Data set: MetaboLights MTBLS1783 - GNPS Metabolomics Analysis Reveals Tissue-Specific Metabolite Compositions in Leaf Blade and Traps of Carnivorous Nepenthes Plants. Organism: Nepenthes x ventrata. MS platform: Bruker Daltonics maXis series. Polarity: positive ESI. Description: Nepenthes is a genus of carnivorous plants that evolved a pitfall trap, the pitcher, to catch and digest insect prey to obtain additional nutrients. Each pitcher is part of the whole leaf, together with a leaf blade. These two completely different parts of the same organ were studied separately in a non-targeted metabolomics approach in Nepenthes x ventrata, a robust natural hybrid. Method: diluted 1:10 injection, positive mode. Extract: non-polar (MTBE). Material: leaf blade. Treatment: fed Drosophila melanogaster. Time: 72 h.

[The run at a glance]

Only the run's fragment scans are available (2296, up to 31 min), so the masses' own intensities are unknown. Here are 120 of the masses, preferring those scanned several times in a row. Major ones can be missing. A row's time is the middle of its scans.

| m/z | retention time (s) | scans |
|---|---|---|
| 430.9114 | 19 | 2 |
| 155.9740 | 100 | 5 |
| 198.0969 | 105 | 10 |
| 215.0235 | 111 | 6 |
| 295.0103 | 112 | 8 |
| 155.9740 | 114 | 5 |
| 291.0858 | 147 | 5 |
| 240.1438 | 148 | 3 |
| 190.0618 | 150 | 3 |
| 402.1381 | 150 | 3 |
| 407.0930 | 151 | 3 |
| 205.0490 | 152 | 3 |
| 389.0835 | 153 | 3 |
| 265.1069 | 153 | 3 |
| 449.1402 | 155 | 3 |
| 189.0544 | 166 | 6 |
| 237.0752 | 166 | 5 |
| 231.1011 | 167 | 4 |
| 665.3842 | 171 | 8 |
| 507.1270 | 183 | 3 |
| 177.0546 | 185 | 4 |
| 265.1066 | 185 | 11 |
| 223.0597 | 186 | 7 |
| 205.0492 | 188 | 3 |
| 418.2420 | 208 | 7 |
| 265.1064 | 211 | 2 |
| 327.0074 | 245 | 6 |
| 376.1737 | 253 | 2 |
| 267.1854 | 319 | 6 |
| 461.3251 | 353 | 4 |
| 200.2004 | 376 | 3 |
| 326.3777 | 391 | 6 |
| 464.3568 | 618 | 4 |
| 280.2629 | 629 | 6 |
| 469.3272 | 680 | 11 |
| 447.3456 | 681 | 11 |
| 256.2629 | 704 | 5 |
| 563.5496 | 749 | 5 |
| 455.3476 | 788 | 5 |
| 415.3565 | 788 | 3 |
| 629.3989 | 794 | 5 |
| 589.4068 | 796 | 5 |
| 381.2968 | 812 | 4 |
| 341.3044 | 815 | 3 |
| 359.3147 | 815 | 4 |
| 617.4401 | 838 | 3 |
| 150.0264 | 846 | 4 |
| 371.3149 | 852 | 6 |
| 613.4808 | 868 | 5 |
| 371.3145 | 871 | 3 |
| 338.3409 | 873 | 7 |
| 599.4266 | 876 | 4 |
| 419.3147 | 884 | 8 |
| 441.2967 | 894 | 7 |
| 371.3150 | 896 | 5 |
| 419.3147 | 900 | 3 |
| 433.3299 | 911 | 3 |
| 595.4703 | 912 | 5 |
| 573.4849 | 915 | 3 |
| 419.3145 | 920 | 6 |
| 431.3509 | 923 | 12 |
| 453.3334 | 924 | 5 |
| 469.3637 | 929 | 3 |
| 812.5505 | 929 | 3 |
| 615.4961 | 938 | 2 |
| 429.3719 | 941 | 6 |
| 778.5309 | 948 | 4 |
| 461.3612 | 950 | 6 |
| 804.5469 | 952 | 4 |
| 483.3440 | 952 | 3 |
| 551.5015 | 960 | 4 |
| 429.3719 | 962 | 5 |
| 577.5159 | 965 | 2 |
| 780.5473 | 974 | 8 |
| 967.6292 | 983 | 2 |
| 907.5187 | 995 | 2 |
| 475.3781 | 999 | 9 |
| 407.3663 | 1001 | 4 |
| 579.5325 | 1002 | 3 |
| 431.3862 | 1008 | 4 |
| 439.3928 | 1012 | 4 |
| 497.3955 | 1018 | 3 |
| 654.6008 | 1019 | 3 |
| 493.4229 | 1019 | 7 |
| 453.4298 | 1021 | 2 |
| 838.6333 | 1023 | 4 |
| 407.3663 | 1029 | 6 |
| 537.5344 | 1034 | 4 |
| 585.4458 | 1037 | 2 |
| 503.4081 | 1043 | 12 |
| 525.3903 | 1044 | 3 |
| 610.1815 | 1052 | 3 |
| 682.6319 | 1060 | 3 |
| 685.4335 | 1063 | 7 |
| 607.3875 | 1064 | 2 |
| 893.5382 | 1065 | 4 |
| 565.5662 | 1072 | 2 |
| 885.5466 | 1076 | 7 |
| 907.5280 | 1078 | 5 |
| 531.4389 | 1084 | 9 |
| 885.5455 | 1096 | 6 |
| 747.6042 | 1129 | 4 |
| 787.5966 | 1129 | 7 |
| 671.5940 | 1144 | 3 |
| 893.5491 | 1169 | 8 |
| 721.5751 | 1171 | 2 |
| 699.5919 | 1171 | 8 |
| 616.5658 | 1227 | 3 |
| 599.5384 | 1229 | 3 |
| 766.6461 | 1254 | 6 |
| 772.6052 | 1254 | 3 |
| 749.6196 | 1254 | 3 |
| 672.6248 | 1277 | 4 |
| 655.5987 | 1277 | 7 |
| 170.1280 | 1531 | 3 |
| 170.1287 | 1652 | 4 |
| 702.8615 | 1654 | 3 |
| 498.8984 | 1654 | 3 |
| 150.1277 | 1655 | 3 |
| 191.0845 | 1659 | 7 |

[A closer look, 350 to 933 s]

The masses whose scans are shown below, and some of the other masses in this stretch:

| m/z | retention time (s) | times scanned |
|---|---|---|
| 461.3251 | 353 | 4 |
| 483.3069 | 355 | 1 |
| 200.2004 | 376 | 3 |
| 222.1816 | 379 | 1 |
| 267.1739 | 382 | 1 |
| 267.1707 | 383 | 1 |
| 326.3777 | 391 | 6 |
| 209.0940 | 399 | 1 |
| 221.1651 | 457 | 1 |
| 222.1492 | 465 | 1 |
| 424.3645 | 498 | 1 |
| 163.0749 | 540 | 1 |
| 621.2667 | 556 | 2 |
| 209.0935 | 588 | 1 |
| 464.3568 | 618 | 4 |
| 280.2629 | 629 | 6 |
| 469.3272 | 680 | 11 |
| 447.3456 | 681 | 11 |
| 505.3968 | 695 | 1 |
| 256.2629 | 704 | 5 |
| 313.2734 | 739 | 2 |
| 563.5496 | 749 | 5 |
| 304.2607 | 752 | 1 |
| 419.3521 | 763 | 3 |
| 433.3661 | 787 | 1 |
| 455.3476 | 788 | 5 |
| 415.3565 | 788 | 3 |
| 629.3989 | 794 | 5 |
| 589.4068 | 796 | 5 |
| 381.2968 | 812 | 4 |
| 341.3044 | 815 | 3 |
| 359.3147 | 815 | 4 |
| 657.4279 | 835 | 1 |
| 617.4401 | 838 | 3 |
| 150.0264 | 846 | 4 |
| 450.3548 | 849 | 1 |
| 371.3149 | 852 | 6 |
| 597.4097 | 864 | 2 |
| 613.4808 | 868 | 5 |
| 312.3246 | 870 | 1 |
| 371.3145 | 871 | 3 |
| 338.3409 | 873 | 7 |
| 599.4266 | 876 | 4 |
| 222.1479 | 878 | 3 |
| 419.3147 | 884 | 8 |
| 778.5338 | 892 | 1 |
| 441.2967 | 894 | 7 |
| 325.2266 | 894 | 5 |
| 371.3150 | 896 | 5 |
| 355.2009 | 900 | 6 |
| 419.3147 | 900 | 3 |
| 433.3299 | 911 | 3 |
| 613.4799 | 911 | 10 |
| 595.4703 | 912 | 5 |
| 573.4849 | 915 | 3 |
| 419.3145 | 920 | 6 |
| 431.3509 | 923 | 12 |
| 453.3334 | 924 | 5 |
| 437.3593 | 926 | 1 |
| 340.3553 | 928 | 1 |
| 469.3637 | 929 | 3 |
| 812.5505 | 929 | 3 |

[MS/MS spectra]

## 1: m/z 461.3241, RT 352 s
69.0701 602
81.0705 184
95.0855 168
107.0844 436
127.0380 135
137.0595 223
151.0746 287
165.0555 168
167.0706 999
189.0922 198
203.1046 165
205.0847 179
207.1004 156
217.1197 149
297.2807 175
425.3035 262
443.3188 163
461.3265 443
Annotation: The ion is C28H45O5+. Confidence 0.97.
Peaks:
461.3265 = C28H45O5+ precursor
425.3035 = C28H41O3+ (loss of 2 H2O)
207.1004 = C12H15O3+
205.0847 = C12H13O3+
167.0706 = C9H11O3+
165.0555 = C9H9O3+
151.0746 = C9H11O2+
137.0595 = C8H9O2+
127.0380 = C6H7O3+
107.0844 = C8H11+
95.0855 = C7H11+
81.0705 = C6H9+
69.0701 = C5H9+

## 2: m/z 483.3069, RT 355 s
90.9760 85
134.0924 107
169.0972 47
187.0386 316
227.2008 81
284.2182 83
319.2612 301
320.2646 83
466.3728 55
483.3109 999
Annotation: The ion is C28H44NaO5+. This ion alone may not settle the call. Confidence 0.94.
Peaks:
483.3109 = C28H44NaO5+ precursor
227.2008 = C14H27O2+
187.0386 = C11H7O3+

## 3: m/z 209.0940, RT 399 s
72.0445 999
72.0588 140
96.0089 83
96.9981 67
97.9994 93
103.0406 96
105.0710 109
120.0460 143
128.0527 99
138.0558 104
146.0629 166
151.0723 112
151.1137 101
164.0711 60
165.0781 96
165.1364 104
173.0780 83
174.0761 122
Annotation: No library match. Formula: undetermined. Low-mass fragments fit 96.0089 C4H2NO2+, 72.0445 C3H6NO+.

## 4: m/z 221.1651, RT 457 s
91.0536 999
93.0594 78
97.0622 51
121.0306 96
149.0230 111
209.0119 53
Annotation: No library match. Formula candidates: C13H21N2O+, score 0.23. Low-mass fragments fit 91.0536 C7H7+. Commonly read as 91.0536 (benzyl or tropylium), though other structures fit.

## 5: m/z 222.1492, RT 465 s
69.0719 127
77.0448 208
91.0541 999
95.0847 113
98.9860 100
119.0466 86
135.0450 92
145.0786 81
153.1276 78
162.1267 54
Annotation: Best ion formula, uncertain: C13H20NO2+. Confidence 0.74.
Peaks:
162.1267 = C11H16N+ (loss of C2H4O2)
153.1276 = C10H17O+ (loss of C3H3NO)
95.0847 = C7H11+
91.0541 = C7H7+

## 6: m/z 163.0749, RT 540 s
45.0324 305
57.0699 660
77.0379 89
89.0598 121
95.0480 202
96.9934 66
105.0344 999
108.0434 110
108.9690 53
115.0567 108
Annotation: The ion is C10H11O2+. Confidence 1.00.
Peaks:
105.0344 = C7H5O+ (loss of C3H6O)
95.0480 = C6H7O+ (loss of C4H4O)
77.0379 = C6H5+ (loss of C4H6O2)
45.0324 = C2H5O+

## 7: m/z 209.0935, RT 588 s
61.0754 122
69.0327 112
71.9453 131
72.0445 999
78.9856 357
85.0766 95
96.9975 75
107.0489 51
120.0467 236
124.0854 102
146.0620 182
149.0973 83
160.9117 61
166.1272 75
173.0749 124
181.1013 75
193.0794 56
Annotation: Best ion formula, uncertain: C7H17N2O3S+. The call may need more than this one scan. Confidence 0.54.
Peaks:
181.1013 = C6H17N2O2S+ (loss of CO)
173.0749 = C7H13N2OS+ (loss of 2 H2O)
146.0620 = C6H12NOS+ (loss of CH5NO2)
120.0467 = C4H10NOS+ (loss of C3H7NO2)
107.0489 = C7H7O+
85.0766 = C4H9N2+
78.9856 = CH3O2S+
72.0445 = C3H6NO+
69.0327 = C4H5O+
61.0754 = C2H9N2+

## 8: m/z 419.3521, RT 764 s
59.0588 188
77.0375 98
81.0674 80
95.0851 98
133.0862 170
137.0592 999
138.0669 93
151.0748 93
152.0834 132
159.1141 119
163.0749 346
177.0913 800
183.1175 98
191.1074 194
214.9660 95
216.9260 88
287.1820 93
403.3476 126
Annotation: Best ion formula, uncertain: C27H47O3+. Confidence 0.57.
Peaks:
191.1074 = C12H15O2+
183.1175 = C14H15+
177.0913 = C11H13O2+
163.0749 = C10H11O2+
152.0834 = C9H12O2+•
151.0748 = C9H11O2+
137.0592 = C8H9O2+
95.0851 = C7H11+
77.0375 = C6H5+

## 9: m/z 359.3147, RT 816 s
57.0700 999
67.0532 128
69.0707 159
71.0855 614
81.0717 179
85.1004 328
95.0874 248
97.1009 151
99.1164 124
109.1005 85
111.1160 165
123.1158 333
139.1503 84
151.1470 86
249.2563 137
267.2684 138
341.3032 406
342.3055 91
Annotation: C21H43O4+; most likely C21H42O4 as [M+H]+. No structure assigned. Confidence 0.95. Likely class: Glycerolipids.
Peaks:
341.3032 = C21H41O3+ (loss of H2O)
267.2684 = C18H35O+ (loss of C3H8O3)
249.2563 = C18H33+
151.1470 = C11H19+
123.1158 = C9H15+
111.1160 = C8H15+
109.1005 = C8H13+
99.1164 = C7H15+
97.1009 = C7H13+
85.1004 = C6H13+
71.0855 = C5H11+
69.0707 = C5H9+
67.0532 = C5H7+
57.0700 = C4H9+

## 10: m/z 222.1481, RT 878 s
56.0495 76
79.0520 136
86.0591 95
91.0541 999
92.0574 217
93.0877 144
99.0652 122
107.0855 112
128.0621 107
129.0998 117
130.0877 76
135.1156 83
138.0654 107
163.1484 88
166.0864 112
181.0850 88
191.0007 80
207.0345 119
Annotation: The ion is C13H20NO2+. Confidence 0.94.
Peaks:
166.0864 = C9H12NO2+ (loss of C4H8)
163.1484 = C12H19+ (loss of CHNO2)
135.1156 = C10H15+ (loss of C3H5NO2)
128.0621 = C10H8+•
107.0855 = C8H11+
91.0541 = C7H7+
86.0591 = C4H8NO+
56.0495 = C3H6N+

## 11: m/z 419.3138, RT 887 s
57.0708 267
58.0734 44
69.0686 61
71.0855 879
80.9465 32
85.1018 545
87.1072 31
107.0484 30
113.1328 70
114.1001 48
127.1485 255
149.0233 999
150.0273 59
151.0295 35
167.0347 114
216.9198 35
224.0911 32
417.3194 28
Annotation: [M+H]+, C26H42O4, C(=O)(OCCC(C)CC(C)(C)C)c1ccccc1C(=O)OCCC(C)CC(C)(C)C, Bis(3,5,5-trimethylhexyl) phthalate [level 2] Isomers are not excluded.
Peaks:
167.0347 = C8H7O4+
149.0233 = C8H5O3+
127.1485 = C9H19+
85.1018 = C6H13+
71.0855 = C5H11+
57.0708 = C4H9+

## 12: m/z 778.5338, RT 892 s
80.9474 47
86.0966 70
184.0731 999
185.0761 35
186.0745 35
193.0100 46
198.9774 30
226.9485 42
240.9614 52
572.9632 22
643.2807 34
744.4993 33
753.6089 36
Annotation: Lipid: PC 36:6 (C44H76NO8P, [M+H]+).
Peaks:
193.0100 = C2H10O8P+
184.0731 = C5H15NO4P+
86.0966 = C5H12N+

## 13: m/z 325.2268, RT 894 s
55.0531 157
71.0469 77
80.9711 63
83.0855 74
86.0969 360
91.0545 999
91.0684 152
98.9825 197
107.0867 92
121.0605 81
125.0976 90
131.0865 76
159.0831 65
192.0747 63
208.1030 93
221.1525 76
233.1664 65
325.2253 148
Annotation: The ion is C21H29N2O+. Confidence 0.99.
Peaks:
325.2253 = C21H29N2O+ precursor
91.0545 = C7H7+
86.0969 = C5H12N+
83.0855 = C6H11+
55.0531 = C4H7+

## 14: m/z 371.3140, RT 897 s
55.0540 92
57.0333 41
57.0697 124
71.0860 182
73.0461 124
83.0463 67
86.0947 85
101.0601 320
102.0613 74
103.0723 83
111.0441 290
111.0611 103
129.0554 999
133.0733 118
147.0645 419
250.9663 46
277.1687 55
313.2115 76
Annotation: Tentative: Di(2-ethylhexyl) adipate (C22H42O4, [M+H]+), CCCCC(CC)COC(=O)CCCCC(=O)OCC(CC)CCCC, or a close isomer. Compound class: Lipids and lipid-like molecules / Fatty Acyls.
Peaks:
147.0645 = C6H11O4+
129.0554 = C6H9O3+
111.0441 = C6H7O2+
101.0601 = C5H9O2+
71.0860 = C5H11+
57.0697 = C4H9+
55.0540 = C4H7+

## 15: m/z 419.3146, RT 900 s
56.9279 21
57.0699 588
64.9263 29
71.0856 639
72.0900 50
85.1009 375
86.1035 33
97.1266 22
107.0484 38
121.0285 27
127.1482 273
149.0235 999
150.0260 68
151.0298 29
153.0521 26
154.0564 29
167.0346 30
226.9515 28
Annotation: [M+H]+, C26H42O4, CC(C)CCCCCCOC(=O)c1ccccc1C(=O)OCCCCCCC(C)C, Diisononyl phthalate [level 2] Isomers are not excluded. Class: Benzenoids > Benzene and substituted derivatives.
Peaks:
149.0235 = C8H5O3+
121.0285 = C7H5O2+
85.1009 = C6H13+
71.0856 = C5H11+
57.0699 = C4H9+

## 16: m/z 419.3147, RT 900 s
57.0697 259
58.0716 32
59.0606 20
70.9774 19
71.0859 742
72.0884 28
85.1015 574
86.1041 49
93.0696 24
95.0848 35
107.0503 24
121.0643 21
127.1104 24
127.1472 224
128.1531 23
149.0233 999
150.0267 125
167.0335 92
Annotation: [M+H]+, C26H42O4, CC(CCOC(=O)c1ccccc1C(=O)OCCC(C)CC(C)(C)C)CC(C)(C)C, Bis(3,5,5-trimethylhexyl) phthalate [level 2] Regioisomers cannot be ruled out by MS2.
Peaks:
167.0335 = C8H7O4+
149.0233 = C8H5O3+
127.1472 = C9H19+
85.1015 = C6H13+
71.0859 = C5H11+
57.0697 = C4H9+

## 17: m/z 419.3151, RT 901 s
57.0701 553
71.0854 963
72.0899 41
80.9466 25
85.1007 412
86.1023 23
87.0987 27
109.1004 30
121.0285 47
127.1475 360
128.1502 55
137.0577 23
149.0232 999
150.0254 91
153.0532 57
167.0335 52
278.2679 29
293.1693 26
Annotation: Formula C26H42O4 ([M+H]+), rings plus double bonds: 6. No structure assigned.
Peaks:
167.0335 = C8H7O4+
153.0532 = C8H9O3+
149.0232 = C8H5O3+
127.1475 = C9H19+
121.0285 = C7H5O2+
85.1007 = C6H13+
71.0854 = C5H11+
57.0701 = C4H9+

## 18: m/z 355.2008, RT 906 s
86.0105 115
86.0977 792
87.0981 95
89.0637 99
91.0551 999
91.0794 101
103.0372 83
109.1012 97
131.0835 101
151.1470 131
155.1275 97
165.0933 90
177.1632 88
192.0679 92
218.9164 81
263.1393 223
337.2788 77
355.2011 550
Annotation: The ion is C21H27N2O3+. Confidence 0.96.
Peaks:
355.2011 = C21H27N2O3+ precursor
263.1393 = C14H19N2O3+ (loss of C7H8)
177.1632 = C13H21+
151.1470 = C11H19+
109.1012 = C8H13+
91.0551 = C7H7+

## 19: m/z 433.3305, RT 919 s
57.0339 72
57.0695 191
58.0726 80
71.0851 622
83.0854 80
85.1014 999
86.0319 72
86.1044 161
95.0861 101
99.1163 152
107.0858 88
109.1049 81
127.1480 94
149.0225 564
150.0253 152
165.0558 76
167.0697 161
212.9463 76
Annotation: C27H45O4+; most likely C27H44O4 as [M+H]+. No structure assigned. Confidence 0.98. Likely class: Benzene and substituted derivatives.
Structure candidates for C27H44O4 [M+H]+, most likely first:
CC(CCCOC(=O)c1ccccc1C(=O)OCCC(C)CC(C)(C)C)CC(C)(C)C (in silico) (0.07)
CC(C)CCCCCCCOC(=O)c1ccccc1C(=O)OCCCCCCC(C)C (0.07)
2-(17-methyloctadecoxycarbonyl)benzoic acid, CC(C)CCCCCCCCCCCCCCCCOC(=O)c1ccccc1C(=O)O (0.05)
CCCOC(=O)c1ccccc1C(=O)OCCCCCCCCCCCCCC(C)C (0.05)
2-O-decyl 1-O-nonyl benzene-1,2-dicarboxylate, CCCCCCCCCCOC(=O)c1ccccc1C(=O)OCCCCCCCCC (0.04)
none of these (0.72)
Peaks:
167.0697 = C9H11O3+
149.0225 = C8H5O3+
127.1480 = C9H19+
107.0858 = C8H11+
99.1163 = C7H15+
95.0861 = C7H11+
85.1014 = C6H13+
83.0854 = C6H11+
71.0851 = C5H11+
57.0695 = C4H9+
57.0339 = C3H5O+

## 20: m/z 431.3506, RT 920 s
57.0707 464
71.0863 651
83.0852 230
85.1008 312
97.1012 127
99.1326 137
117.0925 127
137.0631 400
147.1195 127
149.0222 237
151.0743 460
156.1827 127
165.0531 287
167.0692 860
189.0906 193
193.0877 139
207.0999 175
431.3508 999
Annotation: The ion is C28H47O3+. Confidence 0.95.
Peaks:
431.3508 = C28H47O3+ precursor
207.0999 = C12H15O3+
189.0906 = C12H13O2+
167.0692 = C9H11O3+
165.0531 = C9H9O3+
151.0743 = C9H11O2+
149.0222 = C8H5O3+
97.1012 = C7H13+
85.1008 = C6H13+
83.0852 = C6H11+
71.0863 = C5H11+
57.0707 = C4H9+

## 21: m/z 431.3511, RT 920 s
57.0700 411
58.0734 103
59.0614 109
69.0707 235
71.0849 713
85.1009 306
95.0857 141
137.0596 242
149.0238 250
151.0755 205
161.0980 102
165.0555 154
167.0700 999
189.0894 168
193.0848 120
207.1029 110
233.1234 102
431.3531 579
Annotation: Best ion formula, uncertain: C28H47O3+. Confidence 0.82.
Peaks:
431.3531 = C28H47O3+ precursor
193.0848 = C11H13O3+
189.0894 = C12H13O2+
167.0700 = C9H11O3+
151.0755 = C9H11O2+
149.0238 = C8H5O3+
137.0596 = C8H9O2+
95.0857 = C7H11+
85.1009 = C6H13+
71.0849 = C5H11+
69.0707 = C5H9+
57.0700 = C4H9+

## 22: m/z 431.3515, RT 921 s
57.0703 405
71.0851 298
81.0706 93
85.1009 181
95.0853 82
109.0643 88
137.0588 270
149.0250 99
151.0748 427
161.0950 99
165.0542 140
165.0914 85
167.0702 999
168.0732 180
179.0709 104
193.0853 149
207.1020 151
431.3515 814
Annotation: The ion is C28H47O3+. Confidence 0.99.
Peaks:
431.3515 = C28H47O3+ precursor
207.1020 = C12H15O3+
193.0853 = C11H13O3+
179.0709 = C10H11O3+
167.0702 = C9H11O3+
165.0914 = C10H13O2+
165.0542 = C9H9O3+
161.0950 = C11H13O+
151.0748 = C9H11O2+
137.0588 = C8H9O2+
109.0643 = C7H9O+
95.0853 = C7H11+
85.1009 = C6H13+
81.0706 = C6H9+
71.0851 = C5H11+
57.0703 = C4H9+

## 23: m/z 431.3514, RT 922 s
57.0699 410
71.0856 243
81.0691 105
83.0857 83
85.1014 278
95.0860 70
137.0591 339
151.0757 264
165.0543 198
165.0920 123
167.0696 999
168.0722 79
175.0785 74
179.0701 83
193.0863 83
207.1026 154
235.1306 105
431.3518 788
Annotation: The ion is C28H47O3+. Confidence 0.99.
Peaks:
431.3518 = C28H47O3+ precursor
193.0863 = C11H13O3+
179.0701 = C10H11O3+
167.0696 = C9H11O3+
165.0543 = C9H9O3+
151.0757 = C9H11O2+
137.0591 = C8H9O2+
95.0860 = C7H11+
85.1014 = C6H13+
83.0857 = C6H11+
81.0691 = C6H9+
71.0856 = C5H11+
57.0699 = C4H9+

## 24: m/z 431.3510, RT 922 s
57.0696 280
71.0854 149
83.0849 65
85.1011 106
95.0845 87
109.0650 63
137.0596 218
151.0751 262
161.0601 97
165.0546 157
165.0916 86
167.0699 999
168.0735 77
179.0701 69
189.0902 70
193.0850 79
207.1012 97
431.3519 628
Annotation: The ion is C28H47O3+. Confidence 0.99.
Peaks:
431.3519 = C28H47O3+ precursor
207.1012 = C12H15O3+
193.0850 = C11H13O3+
189.0902 = C12H13O2+
179.0701 = C10H11O3+
167.0699 = C9H11O3+
165.0916 = C10H13O2+
165.0546 = C9H9O3+
161.0601 = C10H9O2+
151.0751 = C9H11O2+
137.0596 = C8H9O2+
109.0650 = C7H9O+
95.0845 = C7H11+
85.1011 = C6H13+
83.0849 = C6H11+
71.0854 = C5H11+
57.0696 = C4H9+

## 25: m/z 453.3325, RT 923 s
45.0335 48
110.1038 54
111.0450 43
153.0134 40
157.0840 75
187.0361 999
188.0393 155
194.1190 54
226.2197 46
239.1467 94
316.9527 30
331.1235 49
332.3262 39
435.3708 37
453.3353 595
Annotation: The ion is C28H46NaO3+. This ion alone may not settle the call. Confidence 0.95.
Peaks:
453.3353 = C28H46NaO3+ precursor
187.0361 = C9H8NaO3+
157.0840 = C6H14NaO3+
45.0335 = C2H5O+

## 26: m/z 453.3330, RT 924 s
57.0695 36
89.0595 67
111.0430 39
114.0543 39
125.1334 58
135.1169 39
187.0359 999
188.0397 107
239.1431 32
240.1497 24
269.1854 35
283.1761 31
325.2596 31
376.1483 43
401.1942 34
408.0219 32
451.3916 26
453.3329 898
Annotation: The ion is C28H46NaO3+. This ion alone may not settle the call. Confidence 0.93.
Peaks:
453.3329 = C28H46NaO3+ precursor
187.0359 = C9H8NaO3+

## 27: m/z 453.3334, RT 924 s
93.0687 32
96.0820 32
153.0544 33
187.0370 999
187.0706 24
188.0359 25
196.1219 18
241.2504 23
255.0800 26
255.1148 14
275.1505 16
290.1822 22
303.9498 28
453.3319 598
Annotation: The ion is C28H46NaO3+. This ion alone may not settle the call. Confidence 0.93.
Peaks:
453.3319 = C28H46NaO3+ precursor
187.0370 = C9H8NaO3+

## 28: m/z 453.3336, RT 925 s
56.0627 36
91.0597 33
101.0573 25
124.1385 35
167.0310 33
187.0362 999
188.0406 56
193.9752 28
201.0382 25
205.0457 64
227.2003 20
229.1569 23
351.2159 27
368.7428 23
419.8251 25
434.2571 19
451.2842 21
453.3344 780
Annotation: The ion is C28H46NaO3+. This ion alone may not settle the call. Confidence 0.94.
Peaks:
453.3344 = C28H46NaO3+ precursor
187.0362 = C9H8NaO3+

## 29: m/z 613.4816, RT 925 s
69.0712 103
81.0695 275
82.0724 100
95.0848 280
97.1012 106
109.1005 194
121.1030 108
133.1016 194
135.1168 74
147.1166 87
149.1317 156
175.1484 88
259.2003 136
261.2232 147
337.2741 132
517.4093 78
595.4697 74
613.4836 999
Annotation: The ion is C39H65O5+. Confidence 0.90.
Peaks:
613.4836 = C39H65O5+ precursor
595.4697 = C39H63O4+ (loss of H2O)
337.2741 = C21H37O3+
175.1484 = C13H19+
149.1317 = C11H17+
147.1166 = C11H15+
135.1168 = C10H15+
133.1016 = C10H13+
109.1005 = C8H13+
97.1012 = C7H13+
95.0848 = C7H11+
81.0695 = C6H9+

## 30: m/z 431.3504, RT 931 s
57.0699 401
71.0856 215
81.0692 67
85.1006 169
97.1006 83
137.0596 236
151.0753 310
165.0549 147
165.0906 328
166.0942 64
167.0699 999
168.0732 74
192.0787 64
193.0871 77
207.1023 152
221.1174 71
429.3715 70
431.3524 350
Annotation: Best ion formula, uncertain: C28H47O3+. Confidence 0.78.
Peaks:
431.3524 = C28H47O3+ precursor
221.1174 = C13H17O3+
207.1023 = C12H15O3+
167.0699 = C9H11O3+
165.0906 = C10H13O2+
165.0549 = C9H9O3+
151.0753 = C9H11O2+
137.0596 = C8H9O2+
97.1006 = C7H13+
85.1006 = C6H13+
81.0692 = C6H9+
71.0856 = C5H11+
57.0699 = C4H9+

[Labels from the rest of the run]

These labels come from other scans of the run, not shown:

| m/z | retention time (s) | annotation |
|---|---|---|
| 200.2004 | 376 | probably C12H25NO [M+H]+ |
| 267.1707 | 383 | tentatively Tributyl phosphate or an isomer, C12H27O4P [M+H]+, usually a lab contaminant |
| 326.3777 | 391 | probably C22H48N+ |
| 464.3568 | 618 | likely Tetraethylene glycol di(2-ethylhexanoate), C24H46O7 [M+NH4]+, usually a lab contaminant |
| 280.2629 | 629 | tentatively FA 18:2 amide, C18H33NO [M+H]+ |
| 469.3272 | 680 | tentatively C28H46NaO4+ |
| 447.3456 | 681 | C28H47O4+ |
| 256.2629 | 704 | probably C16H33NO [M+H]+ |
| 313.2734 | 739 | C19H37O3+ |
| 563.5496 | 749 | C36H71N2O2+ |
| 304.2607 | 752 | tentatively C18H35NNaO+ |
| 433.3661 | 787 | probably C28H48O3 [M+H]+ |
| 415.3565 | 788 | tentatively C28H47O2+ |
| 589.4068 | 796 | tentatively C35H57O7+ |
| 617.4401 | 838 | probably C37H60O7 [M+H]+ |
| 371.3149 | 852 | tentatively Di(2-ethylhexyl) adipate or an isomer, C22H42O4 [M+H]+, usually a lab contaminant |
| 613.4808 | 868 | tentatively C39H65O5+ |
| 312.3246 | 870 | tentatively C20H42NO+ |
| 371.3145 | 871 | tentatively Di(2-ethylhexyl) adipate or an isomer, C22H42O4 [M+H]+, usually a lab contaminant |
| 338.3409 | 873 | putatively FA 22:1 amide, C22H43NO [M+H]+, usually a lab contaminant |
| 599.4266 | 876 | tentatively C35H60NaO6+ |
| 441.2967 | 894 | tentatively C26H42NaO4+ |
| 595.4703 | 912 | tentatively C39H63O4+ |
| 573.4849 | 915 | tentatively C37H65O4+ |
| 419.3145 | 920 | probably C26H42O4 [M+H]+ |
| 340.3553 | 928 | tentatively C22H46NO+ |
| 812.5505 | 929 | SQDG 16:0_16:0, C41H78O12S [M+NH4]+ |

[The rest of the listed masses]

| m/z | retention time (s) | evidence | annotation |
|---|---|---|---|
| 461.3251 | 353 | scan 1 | C28H45O5+ |
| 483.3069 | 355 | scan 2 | probably C28H44NaO5+ |
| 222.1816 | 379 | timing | probably [M+Na]+ of the molecule that gives 200.2004 (C12H25NO) |
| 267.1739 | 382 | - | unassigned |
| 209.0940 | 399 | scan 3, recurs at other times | unassigned (perhaps background, or a peak's tail) |
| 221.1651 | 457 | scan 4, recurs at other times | unassigned (perhaps background, or a peak's tail) |
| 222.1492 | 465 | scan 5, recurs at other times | tentatively C13H20NO2+ (perhaps background, or a peak's tail) |
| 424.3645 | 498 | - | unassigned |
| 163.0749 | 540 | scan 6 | C10H11O2+ |
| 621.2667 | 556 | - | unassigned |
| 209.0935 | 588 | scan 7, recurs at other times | tentatively C7H17N2O3S+ (perhaps background, or a peak's tail) |
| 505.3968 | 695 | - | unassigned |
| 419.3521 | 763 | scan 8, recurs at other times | tentatively C27H47O3+ (perhaps background, or a peak's tail) |
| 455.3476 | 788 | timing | probably [M+Na]+ of the molecule that gives 433.3661 (C28H48O3) |
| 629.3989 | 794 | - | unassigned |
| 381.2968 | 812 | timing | probably [M+Na]+ of the molecule that gives 359.3147 (C21H42O4) |
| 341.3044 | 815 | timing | probably [M+H-H2O]+ of the molecule that gives 359.3147 (C21H42O4) |
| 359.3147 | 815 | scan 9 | probably C21H42O4 [M+H]+ |
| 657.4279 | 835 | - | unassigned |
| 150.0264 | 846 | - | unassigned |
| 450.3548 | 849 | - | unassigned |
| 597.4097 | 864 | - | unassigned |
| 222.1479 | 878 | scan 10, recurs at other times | C13H20NO2+ (perhaps background, or a peak's tail) |
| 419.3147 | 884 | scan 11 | putatively Bis(3,5,5-trimethylhexyl) phthalate or an isomer, C26H42O4 [M+H]+, usually a lab contaminant |
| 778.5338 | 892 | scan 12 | PC 36:6, C44H76NO8P [M+H]+ |
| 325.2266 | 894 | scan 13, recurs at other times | C21H29N2O+ (perhaps background, or a peak's tail) |
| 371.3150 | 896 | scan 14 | tentatively Di(2-ethylhexyl) adipate or an isomer, C22H42O4 [M+H]+, usually a lab contaminant |
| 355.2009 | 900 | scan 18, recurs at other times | C21H27N2O3+ (perhaps background, or a peak's tail) |
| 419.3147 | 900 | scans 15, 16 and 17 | putatively Diisononyl phthalate or an isomer, C26H42O4 [M+H]+, usually a lab contaminant |
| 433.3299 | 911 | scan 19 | probably C27H44O4 [M+H]+ |
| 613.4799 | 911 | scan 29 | C39H65O5+ |
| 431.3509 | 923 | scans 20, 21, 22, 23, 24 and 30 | C28H47O3+ |
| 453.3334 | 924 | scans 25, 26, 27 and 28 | probably C28H46NaO3+ |
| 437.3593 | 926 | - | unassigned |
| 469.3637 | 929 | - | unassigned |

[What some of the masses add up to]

- At 376 s, 2 masses probably come from one molecule, C12H25NO: 200.2004 [M+H]+ and 222.1816 [M+Na]+.
- At 787 s, 2 masses probably come from one molecule, C28H48O3: 433.3661 [M+H]+ and 455.3476 [M+Na]+.
- At 815 s, 3 masses probably come from one molecule, C21H42O4: 359.3147 [M+H]+, 381.2968 [M+Na]+ and 341.3044 [M+H-H2O]+.